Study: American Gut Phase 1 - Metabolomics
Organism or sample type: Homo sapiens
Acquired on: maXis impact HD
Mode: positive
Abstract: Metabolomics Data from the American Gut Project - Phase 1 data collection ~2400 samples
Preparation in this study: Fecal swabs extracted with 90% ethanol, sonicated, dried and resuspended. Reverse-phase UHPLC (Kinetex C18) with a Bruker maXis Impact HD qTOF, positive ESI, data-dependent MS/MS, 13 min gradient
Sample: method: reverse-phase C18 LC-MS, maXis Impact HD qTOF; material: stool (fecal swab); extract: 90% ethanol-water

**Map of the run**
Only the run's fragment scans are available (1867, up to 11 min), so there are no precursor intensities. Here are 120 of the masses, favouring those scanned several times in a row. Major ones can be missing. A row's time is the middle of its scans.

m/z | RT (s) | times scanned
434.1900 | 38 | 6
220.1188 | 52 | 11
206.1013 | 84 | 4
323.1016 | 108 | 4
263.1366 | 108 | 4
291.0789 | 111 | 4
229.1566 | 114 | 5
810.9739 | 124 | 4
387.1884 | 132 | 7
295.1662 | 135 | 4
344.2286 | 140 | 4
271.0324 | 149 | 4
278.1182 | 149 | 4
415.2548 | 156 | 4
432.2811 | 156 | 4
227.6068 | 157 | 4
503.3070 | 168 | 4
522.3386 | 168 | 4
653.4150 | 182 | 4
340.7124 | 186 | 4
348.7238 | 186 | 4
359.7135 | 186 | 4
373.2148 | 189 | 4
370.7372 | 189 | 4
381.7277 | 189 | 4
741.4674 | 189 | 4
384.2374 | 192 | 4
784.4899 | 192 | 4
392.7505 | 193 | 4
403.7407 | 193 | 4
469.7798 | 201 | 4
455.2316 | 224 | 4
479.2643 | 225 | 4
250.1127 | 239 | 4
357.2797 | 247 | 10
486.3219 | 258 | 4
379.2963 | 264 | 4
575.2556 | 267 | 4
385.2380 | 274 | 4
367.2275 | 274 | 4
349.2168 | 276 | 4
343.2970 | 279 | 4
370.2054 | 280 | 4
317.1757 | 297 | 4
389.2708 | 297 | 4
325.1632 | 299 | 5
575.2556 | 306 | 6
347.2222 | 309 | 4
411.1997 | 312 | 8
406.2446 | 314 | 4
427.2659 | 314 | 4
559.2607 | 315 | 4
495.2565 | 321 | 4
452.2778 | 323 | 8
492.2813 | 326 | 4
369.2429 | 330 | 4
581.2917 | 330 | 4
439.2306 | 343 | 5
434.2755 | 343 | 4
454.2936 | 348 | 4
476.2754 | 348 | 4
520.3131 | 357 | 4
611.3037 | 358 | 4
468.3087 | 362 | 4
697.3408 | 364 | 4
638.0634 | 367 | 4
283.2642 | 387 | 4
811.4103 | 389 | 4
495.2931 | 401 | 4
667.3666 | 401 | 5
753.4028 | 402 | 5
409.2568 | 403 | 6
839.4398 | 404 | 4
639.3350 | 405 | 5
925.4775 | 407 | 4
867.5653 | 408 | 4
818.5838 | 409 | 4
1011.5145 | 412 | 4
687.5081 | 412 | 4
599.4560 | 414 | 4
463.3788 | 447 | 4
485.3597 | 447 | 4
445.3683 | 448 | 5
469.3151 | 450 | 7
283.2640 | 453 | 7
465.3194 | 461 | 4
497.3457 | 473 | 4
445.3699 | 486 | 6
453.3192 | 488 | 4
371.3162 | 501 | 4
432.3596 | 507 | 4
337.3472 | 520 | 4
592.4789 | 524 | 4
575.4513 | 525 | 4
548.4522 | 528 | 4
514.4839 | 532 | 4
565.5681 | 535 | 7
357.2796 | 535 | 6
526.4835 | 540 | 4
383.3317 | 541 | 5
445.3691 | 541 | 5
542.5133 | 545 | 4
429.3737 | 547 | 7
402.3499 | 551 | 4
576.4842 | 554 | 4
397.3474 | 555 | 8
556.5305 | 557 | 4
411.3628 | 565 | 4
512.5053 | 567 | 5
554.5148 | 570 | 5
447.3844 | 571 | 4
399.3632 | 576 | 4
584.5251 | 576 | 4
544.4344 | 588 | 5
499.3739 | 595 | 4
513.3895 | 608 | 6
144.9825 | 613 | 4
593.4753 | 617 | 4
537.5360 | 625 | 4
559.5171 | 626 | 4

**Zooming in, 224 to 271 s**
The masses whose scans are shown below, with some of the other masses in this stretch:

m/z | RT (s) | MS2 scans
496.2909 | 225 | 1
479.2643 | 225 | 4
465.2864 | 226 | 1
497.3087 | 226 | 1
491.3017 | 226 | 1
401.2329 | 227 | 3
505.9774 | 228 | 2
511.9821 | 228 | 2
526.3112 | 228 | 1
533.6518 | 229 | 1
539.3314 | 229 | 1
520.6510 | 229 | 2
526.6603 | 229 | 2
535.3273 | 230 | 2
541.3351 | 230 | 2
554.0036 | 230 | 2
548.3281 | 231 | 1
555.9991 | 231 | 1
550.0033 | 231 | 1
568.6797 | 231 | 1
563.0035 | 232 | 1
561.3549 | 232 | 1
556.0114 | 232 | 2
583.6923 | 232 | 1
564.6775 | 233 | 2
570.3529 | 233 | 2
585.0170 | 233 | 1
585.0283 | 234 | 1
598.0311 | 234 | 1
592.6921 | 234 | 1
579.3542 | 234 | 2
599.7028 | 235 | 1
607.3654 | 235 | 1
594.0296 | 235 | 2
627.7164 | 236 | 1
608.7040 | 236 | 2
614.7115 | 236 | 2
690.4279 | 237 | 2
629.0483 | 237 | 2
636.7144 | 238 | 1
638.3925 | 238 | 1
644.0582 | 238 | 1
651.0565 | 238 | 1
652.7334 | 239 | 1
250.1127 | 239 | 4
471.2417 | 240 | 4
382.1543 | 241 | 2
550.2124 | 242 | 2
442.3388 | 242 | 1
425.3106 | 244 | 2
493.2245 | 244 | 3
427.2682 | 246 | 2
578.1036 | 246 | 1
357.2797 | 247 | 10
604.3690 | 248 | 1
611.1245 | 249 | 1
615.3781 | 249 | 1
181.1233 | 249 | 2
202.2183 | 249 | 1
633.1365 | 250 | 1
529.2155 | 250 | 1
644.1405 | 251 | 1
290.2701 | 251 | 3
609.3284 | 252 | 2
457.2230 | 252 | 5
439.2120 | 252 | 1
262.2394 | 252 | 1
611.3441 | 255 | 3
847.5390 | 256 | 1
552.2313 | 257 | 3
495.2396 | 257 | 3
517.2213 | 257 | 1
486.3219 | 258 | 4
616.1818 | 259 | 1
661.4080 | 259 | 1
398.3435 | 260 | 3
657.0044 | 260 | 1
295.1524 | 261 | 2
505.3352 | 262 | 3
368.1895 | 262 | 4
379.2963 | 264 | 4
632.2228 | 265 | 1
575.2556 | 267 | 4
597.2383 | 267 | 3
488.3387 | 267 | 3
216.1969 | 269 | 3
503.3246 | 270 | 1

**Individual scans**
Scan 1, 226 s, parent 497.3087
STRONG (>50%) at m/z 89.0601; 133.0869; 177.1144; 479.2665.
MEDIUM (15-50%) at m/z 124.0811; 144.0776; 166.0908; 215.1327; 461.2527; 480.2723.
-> Ion formula probably C27H45O8+. This scan alone may not settle the call. Some main peaks are unassigned, so the spectrum may be mixed.

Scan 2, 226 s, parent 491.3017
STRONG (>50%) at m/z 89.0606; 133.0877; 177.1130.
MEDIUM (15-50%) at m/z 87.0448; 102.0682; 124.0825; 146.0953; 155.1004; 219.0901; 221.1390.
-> Ion formula probably C28H43O7+. Another ion of the same compound would help confirm this. Some main peaks are unassigned, so the spectrum may be mixed.

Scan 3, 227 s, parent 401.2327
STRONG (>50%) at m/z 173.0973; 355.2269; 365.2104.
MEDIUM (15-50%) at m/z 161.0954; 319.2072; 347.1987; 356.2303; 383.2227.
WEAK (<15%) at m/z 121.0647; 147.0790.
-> C24H33O5+; most likely C24H32O5 as [M+H]+. No structure assigned. (p = 0.77).
Peak assignments:
- m/z 383.2227 C24H31O4+ loss of H2O
- m/z 365.2104 C24H29O3+ loss of 2 H2O
- m/z 355.2269 C23H31O3+ loss of CH2O2
- m/z 347.1987 C24H27O2+ loss of 3 H2O
- m/z 161.0954 C11H13O+
- m/z 121.0647 C8H9O+

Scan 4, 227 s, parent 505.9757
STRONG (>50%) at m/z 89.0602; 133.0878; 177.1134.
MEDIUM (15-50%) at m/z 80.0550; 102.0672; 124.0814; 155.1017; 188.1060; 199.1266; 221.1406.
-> Low-mass fragments fit 89.0602 C4H9O2+. Possible markers: 89.0602 (polyethylene glycol unit). No formula scored well. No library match.

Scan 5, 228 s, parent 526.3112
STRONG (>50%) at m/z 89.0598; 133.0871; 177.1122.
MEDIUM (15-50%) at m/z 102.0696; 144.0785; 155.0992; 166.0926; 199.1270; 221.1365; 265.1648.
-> Low-mass fragments fit 89.0598 C4H9O2+. Possible markers: 89.0598 (polyethylene glycol unit). No formula scored well. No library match.

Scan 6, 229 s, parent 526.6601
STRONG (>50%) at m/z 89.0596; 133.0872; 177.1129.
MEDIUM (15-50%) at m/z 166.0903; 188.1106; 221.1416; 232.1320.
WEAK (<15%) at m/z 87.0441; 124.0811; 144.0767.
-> Low-mass fragments fit 89.0596 C4H9O2+, 87.0441 C4H7O2+. Possible markers: 89.0596 (polyethylene glycol unit). No formula scored well. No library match.

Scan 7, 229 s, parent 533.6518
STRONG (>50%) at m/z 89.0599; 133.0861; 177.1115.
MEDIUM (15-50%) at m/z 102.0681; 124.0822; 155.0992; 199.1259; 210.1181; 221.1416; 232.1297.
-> Low-mass fragments fit 89.0599 C4H9O2+. Possible markers: 89.0599 (polyethylene glycol unit). No formula scored well. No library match.

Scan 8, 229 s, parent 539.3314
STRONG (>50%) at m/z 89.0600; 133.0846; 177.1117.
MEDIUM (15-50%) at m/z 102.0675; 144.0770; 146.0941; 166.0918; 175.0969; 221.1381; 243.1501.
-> Low-mass fragments fit 89.0600 C4H9O2+. Possible markers: 89.0600 (polyethylene glycol unit). No formula scored well. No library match.

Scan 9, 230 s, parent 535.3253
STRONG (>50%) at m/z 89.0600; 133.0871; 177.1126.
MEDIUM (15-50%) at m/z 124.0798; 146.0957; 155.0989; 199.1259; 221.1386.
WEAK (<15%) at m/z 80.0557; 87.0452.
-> Low-mass fragments fit 146.0957 C10H12N+, 89.0600 C4H9O2+. Possible markers: 89.0600 (polyethylene glycol unit). No formula scored well. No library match.

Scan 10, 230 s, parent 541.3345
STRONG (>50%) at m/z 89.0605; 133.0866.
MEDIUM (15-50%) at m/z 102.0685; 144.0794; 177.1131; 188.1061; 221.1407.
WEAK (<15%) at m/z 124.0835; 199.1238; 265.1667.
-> Low-mass fragments fit 89.0605 C4H9O2+. Possible markers: 89.0605 (polyethylene glycol unit). No formula scored well. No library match.

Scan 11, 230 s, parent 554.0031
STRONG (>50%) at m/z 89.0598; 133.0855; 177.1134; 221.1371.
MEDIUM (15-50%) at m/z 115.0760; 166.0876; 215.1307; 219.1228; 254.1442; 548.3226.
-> Low-mass fragments fit 115.0760 C6H11O2+, 89.0598 C4H9O2+. Possible markers: 89.0598 (polyethylene glycol unit). No formula scored well. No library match.

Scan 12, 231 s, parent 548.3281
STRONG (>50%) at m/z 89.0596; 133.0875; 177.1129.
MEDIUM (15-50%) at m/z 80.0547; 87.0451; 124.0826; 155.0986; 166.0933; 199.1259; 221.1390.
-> Low-mass fragments fit 89.0596 C4H9O2+. Possible markers: 89.0596 (polyethylene glycol unit). No formula scored well. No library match.

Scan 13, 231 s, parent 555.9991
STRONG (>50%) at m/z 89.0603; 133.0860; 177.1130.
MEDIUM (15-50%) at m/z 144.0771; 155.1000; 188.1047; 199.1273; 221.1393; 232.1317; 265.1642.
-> Low-mass fragments fit 89.0603 C4H9O2+. Possible markers: 89.0603 (polyethylene glycol unit). No formula scored well. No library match.

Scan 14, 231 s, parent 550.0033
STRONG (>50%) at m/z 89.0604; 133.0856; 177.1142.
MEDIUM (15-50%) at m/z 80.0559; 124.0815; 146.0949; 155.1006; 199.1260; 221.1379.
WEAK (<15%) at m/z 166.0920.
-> Low-mass fragments fit 89.0604 C4H9O2+. Possible markers: 89.0604 (polyethylene glycol unit). No formula scored well. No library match.

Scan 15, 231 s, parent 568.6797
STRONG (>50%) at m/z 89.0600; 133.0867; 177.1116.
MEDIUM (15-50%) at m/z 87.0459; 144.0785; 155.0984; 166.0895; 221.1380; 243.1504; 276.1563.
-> Low-mass fragments fit 89.0600 C4H9O2+. Possible markers: 89.0600 (polyethylene glycol unit). No formula scored well. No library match.

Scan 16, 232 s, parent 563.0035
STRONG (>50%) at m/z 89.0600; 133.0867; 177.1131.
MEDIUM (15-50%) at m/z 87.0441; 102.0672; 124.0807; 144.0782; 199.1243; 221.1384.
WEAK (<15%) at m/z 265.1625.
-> Low-mass fragments fit 89.0600 C4H9O2+, 87.0441 C4H7O2+. Possible markers: 89.0600 (polyethylene glycol unit). No formula scored well. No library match.

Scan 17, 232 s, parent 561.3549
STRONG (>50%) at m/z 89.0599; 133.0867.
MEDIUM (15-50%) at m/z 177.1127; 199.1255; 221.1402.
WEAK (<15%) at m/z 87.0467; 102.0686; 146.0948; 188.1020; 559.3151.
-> Low-mass fragments fit 89.0599 C4H9O2+. Possible markers: 89.0599 (polyethylene glycol unit). No formula scored well. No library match.

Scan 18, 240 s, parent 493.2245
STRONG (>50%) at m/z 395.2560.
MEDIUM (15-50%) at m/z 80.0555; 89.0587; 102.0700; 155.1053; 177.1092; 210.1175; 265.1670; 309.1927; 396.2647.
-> Ion formula C24H38NaO7S+; adduct and structure open. Another ion of the same compound would help confirm this. (p = 0.95).
Peak assignments:
- m/z 396.2647 C24H37NaO3+•
- m/z 395.2560 C24H36NaO3+ loss of H2O4S
- m/z 155.1053 C9H15O2+

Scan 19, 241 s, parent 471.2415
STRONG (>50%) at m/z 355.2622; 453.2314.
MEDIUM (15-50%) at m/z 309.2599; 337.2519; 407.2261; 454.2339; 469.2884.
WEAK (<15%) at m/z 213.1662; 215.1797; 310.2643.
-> Ion formula C24H39O7S+; adduct and structure open. (p = 0.98).
Candidates for C24H38O7S [M+H]+, with the chance of each:
- CC(CCC(=O)O)C1CCC2C3CCC4CC(OS(=O)(=O)O)CCC4(C)C3CC(=O)C12C (in silico), p=0.10
- other, p=0.90
Peak assignments:
- m/z 453.2314 C24H37O6S+ loss of H2O
- m/z 407.2261 C23H35O4S+ loss of CH2O2 + H2O
- m/z 309.2599 C20H37S+ loss of C4H2O7
- m/z 215.1797 C16H23+
- m/z 213.1662 C13H25S+

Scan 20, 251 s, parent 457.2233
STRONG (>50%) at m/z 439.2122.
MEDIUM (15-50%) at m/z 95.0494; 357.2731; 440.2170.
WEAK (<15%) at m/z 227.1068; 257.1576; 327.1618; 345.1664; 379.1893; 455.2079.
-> C26H33O7+; most likely C26H32O7 as [M+H]+. No structure assigned. (p = 0.92).
Peak assignments:
- m/z 439.2122 C26H31O6+ loss of H2O
- m/z 379.1893 C24H27O4+ loss of C2H6O3
- m/z 227.1068 C15H15O2+
- m/z 95.0494 C6H7O+

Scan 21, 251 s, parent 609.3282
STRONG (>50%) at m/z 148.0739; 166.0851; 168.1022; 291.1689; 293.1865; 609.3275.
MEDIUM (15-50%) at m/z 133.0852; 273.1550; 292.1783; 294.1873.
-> C33H45N4O7+; most likely C33H44N4O7 as [M+H]+. No structure assigned. This scan alone may not settle the call. (p = 0.81).
Candidates for C33H44N4O7 [M+H]+, with the chance of each:
- CCC1=C(C)C(Cc2[nH]c(Cc3[nH]c(CC4NC(=O)C(C)=C4CCO)c(C)c3CCC(=O)O)c(CCC(=O)O)c2C)NC1=O, p=0.25
- CC=C1C(=O)NC(Cc2[nH]c(Cc3[nH]c(=CC4NC(=O)C(C)C4CC)c(=CO)c3CCC(=O)O)c(CCC(=O)O)c2C)C1C, p=0.03
- CCC1C(=O)NC(Cc2[nH]c(Cc3[nH]c(C=C4NC(=O)C(C)C4CC)c(C)c3CCC(=O)O)c(CCC(=O)O)c2C)C1=CO, p=0.03
- other, p=0.69
Peak assignments:
- m/z 609.3275 C33H45N4O7+ precursor
- m/z 293.1865 C16H25N2O3+
- m/z 292.1783 C16H24N2O3+•
- m/z 291.1689 C16H23N2O3+
- m/z 273.1550 C11H21N4O4+
- m/z 168.1022 C9H14NO2+
- m/z 166.0851 C9H12NO2+
- m/z 148.0739 C7H8N4+•

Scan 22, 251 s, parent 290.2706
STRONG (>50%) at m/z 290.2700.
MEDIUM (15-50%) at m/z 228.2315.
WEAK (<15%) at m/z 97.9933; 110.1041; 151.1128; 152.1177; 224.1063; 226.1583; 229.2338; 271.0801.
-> Ion formula probably C16H36NO3+. This scan alone may not settle the call.

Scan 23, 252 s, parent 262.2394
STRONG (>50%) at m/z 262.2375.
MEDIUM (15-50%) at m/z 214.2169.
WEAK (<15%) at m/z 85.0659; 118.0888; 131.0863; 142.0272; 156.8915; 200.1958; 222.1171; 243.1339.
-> Ion formula C14H32NO3+; adduct and structure open. This scan alone may not settle the call.

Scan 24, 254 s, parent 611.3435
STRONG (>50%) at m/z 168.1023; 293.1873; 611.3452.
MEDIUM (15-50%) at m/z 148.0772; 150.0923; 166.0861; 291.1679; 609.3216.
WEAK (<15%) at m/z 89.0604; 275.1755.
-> C33H47N4O7+; most likely C33H46N4O7 as [M+H]+. No structure assigned. (p = 0.78).
Peak assignments:
- m/z 611.3452 C33H47N4O7+ precursor
- m/z 293.1873 C19H23N3+•
- m/z 275.1755 C16H23N2O2+
- m/z 168.1023 C9H14NO2+
- m/z 166.0861 C9H12NO2+

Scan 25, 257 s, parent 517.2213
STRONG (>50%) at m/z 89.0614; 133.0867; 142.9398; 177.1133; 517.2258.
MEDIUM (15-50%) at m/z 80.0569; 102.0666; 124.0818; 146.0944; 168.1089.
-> Ion formula probably C26H38NaO7S+. Another ion of the same compound would help confirm this.

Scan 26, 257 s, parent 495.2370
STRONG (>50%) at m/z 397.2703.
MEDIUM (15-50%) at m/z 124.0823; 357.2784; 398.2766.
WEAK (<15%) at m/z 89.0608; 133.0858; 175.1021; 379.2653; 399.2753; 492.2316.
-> Ion formula probably C24H40NaO7S+. (p = 0.58).
Peak assignments:
- m/z 397.2703 C24H38NaO3+ loss of H2O4S

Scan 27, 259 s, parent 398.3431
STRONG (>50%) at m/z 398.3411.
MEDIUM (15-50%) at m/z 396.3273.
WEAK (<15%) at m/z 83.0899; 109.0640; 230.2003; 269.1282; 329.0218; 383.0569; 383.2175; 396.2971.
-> Ion formula C27H44NO+; adduct and structure open. This scan alone may not settle the call.

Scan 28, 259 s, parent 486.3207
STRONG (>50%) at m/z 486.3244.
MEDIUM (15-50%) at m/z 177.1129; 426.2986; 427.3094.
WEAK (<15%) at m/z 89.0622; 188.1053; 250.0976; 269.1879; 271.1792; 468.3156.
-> Mass differences fit C2H4O2 to 426.2986. No formula scored well. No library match.

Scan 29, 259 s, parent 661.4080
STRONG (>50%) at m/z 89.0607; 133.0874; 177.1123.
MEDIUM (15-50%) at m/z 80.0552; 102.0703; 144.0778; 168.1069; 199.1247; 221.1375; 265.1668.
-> No formula scored well. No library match.

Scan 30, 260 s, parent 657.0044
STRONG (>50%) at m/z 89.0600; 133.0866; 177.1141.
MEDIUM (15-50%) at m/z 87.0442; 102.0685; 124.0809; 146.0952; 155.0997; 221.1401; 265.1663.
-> Low-mass fragments fit 89.0600 C4H9O2+, 87.0442 C4H7O2+. Possible markers: 89.0600 (polyethylene glycol unit). No formula scored well. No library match.

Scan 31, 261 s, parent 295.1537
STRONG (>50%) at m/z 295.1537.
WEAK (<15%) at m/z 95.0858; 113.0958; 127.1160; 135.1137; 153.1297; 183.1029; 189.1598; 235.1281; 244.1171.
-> Ion formula probably C16H23O5+. This scan alone may not settle the call.

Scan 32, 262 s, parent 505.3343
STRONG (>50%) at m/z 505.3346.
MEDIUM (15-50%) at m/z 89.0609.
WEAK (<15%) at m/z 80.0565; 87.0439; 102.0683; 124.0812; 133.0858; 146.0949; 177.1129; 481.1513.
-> Ion formula probably C29H46NO6+. The selected precursor is its M+1 isotope peak.

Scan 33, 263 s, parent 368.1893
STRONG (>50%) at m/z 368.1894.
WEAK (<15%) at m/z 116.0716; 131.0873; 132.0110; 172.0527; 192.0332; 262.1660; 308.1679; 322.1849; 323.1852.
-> Ion formula C19H30NO4S+; adduct and structure open. This scan alone may not settle the call.

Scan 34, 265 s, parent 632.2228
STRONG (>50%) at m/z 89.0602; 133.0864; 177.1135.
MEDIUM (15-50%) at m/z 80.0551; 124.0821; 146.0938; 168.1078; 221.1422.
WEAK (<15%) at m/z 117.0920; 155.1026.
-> Low-mass fragments fit 89.0602 C4H9O2+. Possible markers: 89.0602 (polyethylene glycol unit). No formula scored well. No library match.

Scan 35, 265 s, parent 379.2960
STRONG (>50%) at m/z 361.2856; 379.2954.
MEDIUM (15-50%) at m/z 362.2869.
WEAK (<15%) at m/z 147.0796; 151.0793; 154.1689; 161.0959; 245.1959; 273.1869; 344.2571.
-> Ion formula probably C22H39N2O3+. This scan alone may not settle the call. (p = 0.81).
Peak assignments:
- m/z 379.2954 C22H39N2O3+ precursor
- m/z 361.2856 C22H37N2O2+ loss of H2O
- m/z 344.2571 C22H34NO2+ loss of H2O + NH3
- m/z 161.0959 C11H13O+
- m/z 147.0796 C10H11O+

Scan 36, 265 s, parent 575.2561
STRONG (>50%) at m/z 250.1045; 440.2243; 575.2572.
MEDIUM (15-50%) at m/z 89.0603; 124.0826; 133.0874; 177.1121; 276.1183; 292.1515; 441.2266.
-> [M+H]+ of C33H35FN2O6; probably para-Hydroxyatorvastatin, CC(C)c1c(C(=O)Nc2ccc(O)cc2)c(-c2ccccc2)c(-c2ccc(F)cc2)n1CCC(O)CC(O)CC(=O)O or a near isomer. (p = 0.87). Class: Pyrroles.
Candidates for C33H35FN2O6 [M+H]+, with the chance of each:
- para-Hydroxyatorvastatin, CC(C)c1c(C(=O)Nc2ccc(O)cc2)c(-c2ccccc2)c(-c2ccc(F)cc2)n1CCC(O)CC(O)CC(=O)O, p=0.13
- ortho-Hydroxyatorvastatin, CC(C)c1c(C(=O)Nc2ccccc2O)c(-c2ccccc2)c(-c2ccc(F)cc2)n1CCC(O)CC(O)CC(=O)O, p=0.11
- CC(C)c1c(C(=O)Nc2cccc(O)c2)c(-c2ccccc2)c(-c2ccc(F)cc2)n1CCC(O)CC(O)CC(=O)O, p=0.03
- other, p=0.73
Peak assignments:
- m/z 575.2572 C33H36FN2O6+ precursor
- m/z 276.1183 C19H15FN+

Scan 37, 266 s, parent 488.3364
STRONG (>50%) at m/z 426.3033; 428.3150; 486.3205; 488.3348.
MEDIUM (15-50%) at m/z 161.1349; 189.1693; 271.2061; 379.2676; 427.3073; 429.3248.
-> Ion formula probably C29H46NO5+.

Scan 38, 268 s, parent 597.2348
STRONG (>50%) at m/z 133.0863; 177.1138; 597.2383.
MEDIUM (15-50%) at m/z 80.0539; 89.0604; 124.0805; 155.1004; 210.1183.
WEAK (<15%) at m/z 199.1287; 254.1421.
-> Elutes with scan 36, and together they fit one molecule, C33H35FN2O6, as [M+H]+ there and [M+Na]+ here. [M+Na]+ of C33H35FN2O6, probably para-Hydroxyatorvastatin, CC(C)c1c(C(=O)Nc2ccc(O)cc2)c(-c2ccccc2)c(-c2ccc(F)cc2)n1CCC(O)CC(O)CC(=O)O. (p = 0.78) Class: Pyrroles. Another ion of the same compound would help confirm this.

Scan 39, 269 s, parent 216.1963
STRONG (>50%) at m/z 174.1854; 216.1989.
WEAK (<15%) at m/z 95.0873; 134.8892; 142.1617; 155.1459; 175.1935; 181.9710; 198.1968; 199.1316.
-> Mass differences fit C2H2O to 174.1854. Low-mass fragments fit 174.1854 C10H24NO+. No formula scored well. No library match.

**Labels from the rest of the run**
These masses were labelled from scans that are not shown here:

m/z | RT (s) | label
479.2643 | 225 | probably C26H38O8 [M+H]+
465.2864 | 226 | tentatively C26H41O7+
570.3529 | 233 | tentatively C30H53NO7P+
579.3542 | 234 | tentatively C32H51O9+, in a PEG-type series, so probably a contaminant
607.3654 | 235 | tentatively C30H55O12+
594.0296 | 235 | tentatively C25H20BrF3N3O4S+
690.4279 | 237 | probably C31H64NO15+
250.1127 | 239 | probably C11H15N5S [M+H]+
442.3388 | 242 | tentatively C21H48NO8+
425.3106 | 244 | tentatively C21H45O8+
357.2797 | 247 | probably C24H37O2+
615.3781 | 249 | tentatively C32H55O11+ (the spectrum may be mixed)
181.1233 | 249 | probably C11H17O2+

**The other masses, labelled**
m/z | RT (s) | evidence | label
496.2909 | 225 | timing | probably [M+NH4]+ of the molecule that gives 479.2643 (C26H38O8)
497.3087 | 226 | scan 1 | tentatively C27H45O8+ (the spectrum may be mixed), in a PEG-type series, so probably a contaminant
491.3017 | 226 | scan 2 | tentatively C28H43O7+ (the spectrum may be mixed), in a PEG-type series, so probably a contaminant
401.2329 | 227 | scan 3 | probably C24H32O5 [M+H]+
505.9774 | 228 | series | probably a PEG-type polymer or detergent, in a series with steps of C2H4O
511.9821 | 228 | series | probably a PEG-type polymer or detergent, in a series with steps of C2H4O
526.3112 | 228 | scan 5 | not assigned
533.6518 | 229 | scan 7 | not assigned
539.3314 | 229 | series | probably a PEG-type polymer or detergent, in a series with steps of C2H4O
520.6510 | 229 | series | probably a PEG-type polymer or detergent, in a series with steps of C2H4O
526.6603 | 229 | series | probably a PEG-type polymer or detergent, in a series with steps of C2H4O
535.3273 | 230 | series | probably a PEG-type polymer or detergent, in a series with steps of C2H4O
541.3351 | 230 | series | probably a PEG-type polymer or detergent, in a series with steps of C2H4O
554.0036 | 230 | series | probably a PEG-type polymer or detergent, in a series with steps of C2H4O
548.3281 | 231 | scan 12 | not assigned
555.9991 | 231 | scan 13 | not assigned
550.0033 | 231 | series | probably a PEG-type polymer or detergent, in a series with steps of C2H4O
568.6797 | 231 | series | probably a PEG-type polymer or detergent, in a series with steps of C2H4O
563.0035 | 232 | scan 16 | not assigned
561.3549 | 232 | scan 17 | not assigned
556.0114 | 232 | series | probably a PEG-type polymer or detergent, in a series with steps of C2H4O
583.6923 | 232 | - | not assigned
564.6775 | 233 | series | probably a PEG-type polymer or detergent, in a series with steps of C2H4O
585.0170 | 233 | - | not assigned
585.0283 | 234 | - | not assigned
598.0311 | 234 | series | probably a PEG-type polymer or detergent, in a series with steps of C2H4O
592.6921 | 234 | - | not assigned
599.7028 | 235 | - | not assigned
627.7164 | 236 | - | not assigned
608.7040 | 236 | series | probably a PEG-type polymer or detergent, in a series with steps of C2H4O
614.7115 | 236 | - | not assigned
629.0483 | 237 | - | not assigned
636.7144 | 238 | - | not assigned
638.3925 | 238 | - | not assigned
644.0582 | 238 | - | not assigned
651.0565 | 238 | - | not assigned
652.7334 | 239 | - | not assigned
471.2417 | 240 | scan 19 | C24H39O7S+
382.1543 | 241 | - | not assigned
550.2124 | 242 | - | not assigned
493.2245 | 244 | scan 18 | probably C24H38NaO7S+
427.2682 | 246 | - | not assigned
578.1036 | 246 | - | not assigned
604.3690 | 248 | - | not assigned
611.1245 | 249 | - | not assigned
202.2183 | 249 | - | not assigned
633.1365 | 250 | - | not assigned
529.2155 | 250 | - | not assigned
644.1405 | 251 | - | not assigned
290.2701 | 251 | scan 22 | tentatively C16H36NO3+
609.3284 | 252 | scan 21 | probably C33H44N4O7 [M+H]+
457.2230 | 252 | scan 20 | probably C26H32O7 [M+H]+
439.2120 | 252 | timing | probably [M+H-H2O]+ of the molecule that gives 457.2230 (C26H32O7)
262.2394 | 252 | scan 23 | probably C14H32NO3+
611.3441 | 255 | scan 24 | probably C33H46N4O7 [M+H]+
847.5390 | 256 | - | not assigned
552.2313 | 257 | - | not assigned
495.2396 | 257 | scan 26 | tentatively C24H40NaO7S+
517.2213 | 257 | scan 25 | tentatively C26H38NaO7S+
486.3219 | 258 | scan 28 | not assigned
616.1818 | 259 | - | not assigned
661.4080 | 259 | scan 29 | not assigned
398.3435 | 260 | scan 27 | probably C27H44NO+
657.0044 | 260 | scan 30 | not assigned
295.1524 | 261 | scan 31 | tentatively C16H23O5+
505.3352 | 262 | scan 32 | perhaps an isotope peak of C29H46NO6+
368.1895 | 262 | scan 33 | probably C19H30NO4S+
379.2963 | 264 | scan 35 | tentatively C22H39N2O3+
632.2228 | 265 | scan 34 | not assigned
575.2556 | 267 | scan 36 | likely para-Hydroxyatorvastatin or an isomer, C33H35FN2O6 [M+H]+
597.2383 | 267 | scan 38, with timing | probably [M+Na]+ of the molecule that gives 575.2556 (likely para-Hydroxyatorvastatin or an isomer)
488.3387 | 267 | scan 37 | tentatively C29H46NO5+
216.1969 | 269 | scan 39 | not assigned
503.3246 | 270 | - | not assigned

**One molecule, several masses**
- At 225 s, 2 masses probably come from one molecule, C26H38O8: 479.2643 [M+H]+ and 496.2909 [M+NH4]+.
- At 252 s, 2 masses probably come from one molecule, C26H32O7: 457.2230 [M+H]+ and 439.2120 [M+H-H2O]+.
- At 267 s, 2 masses probably come from one molecule, likely para-Hydroxyatorvastatin or an isomer (C33H35FN2O6): 575.2556 [M+H]+ and 597.2383 [M+Na]+.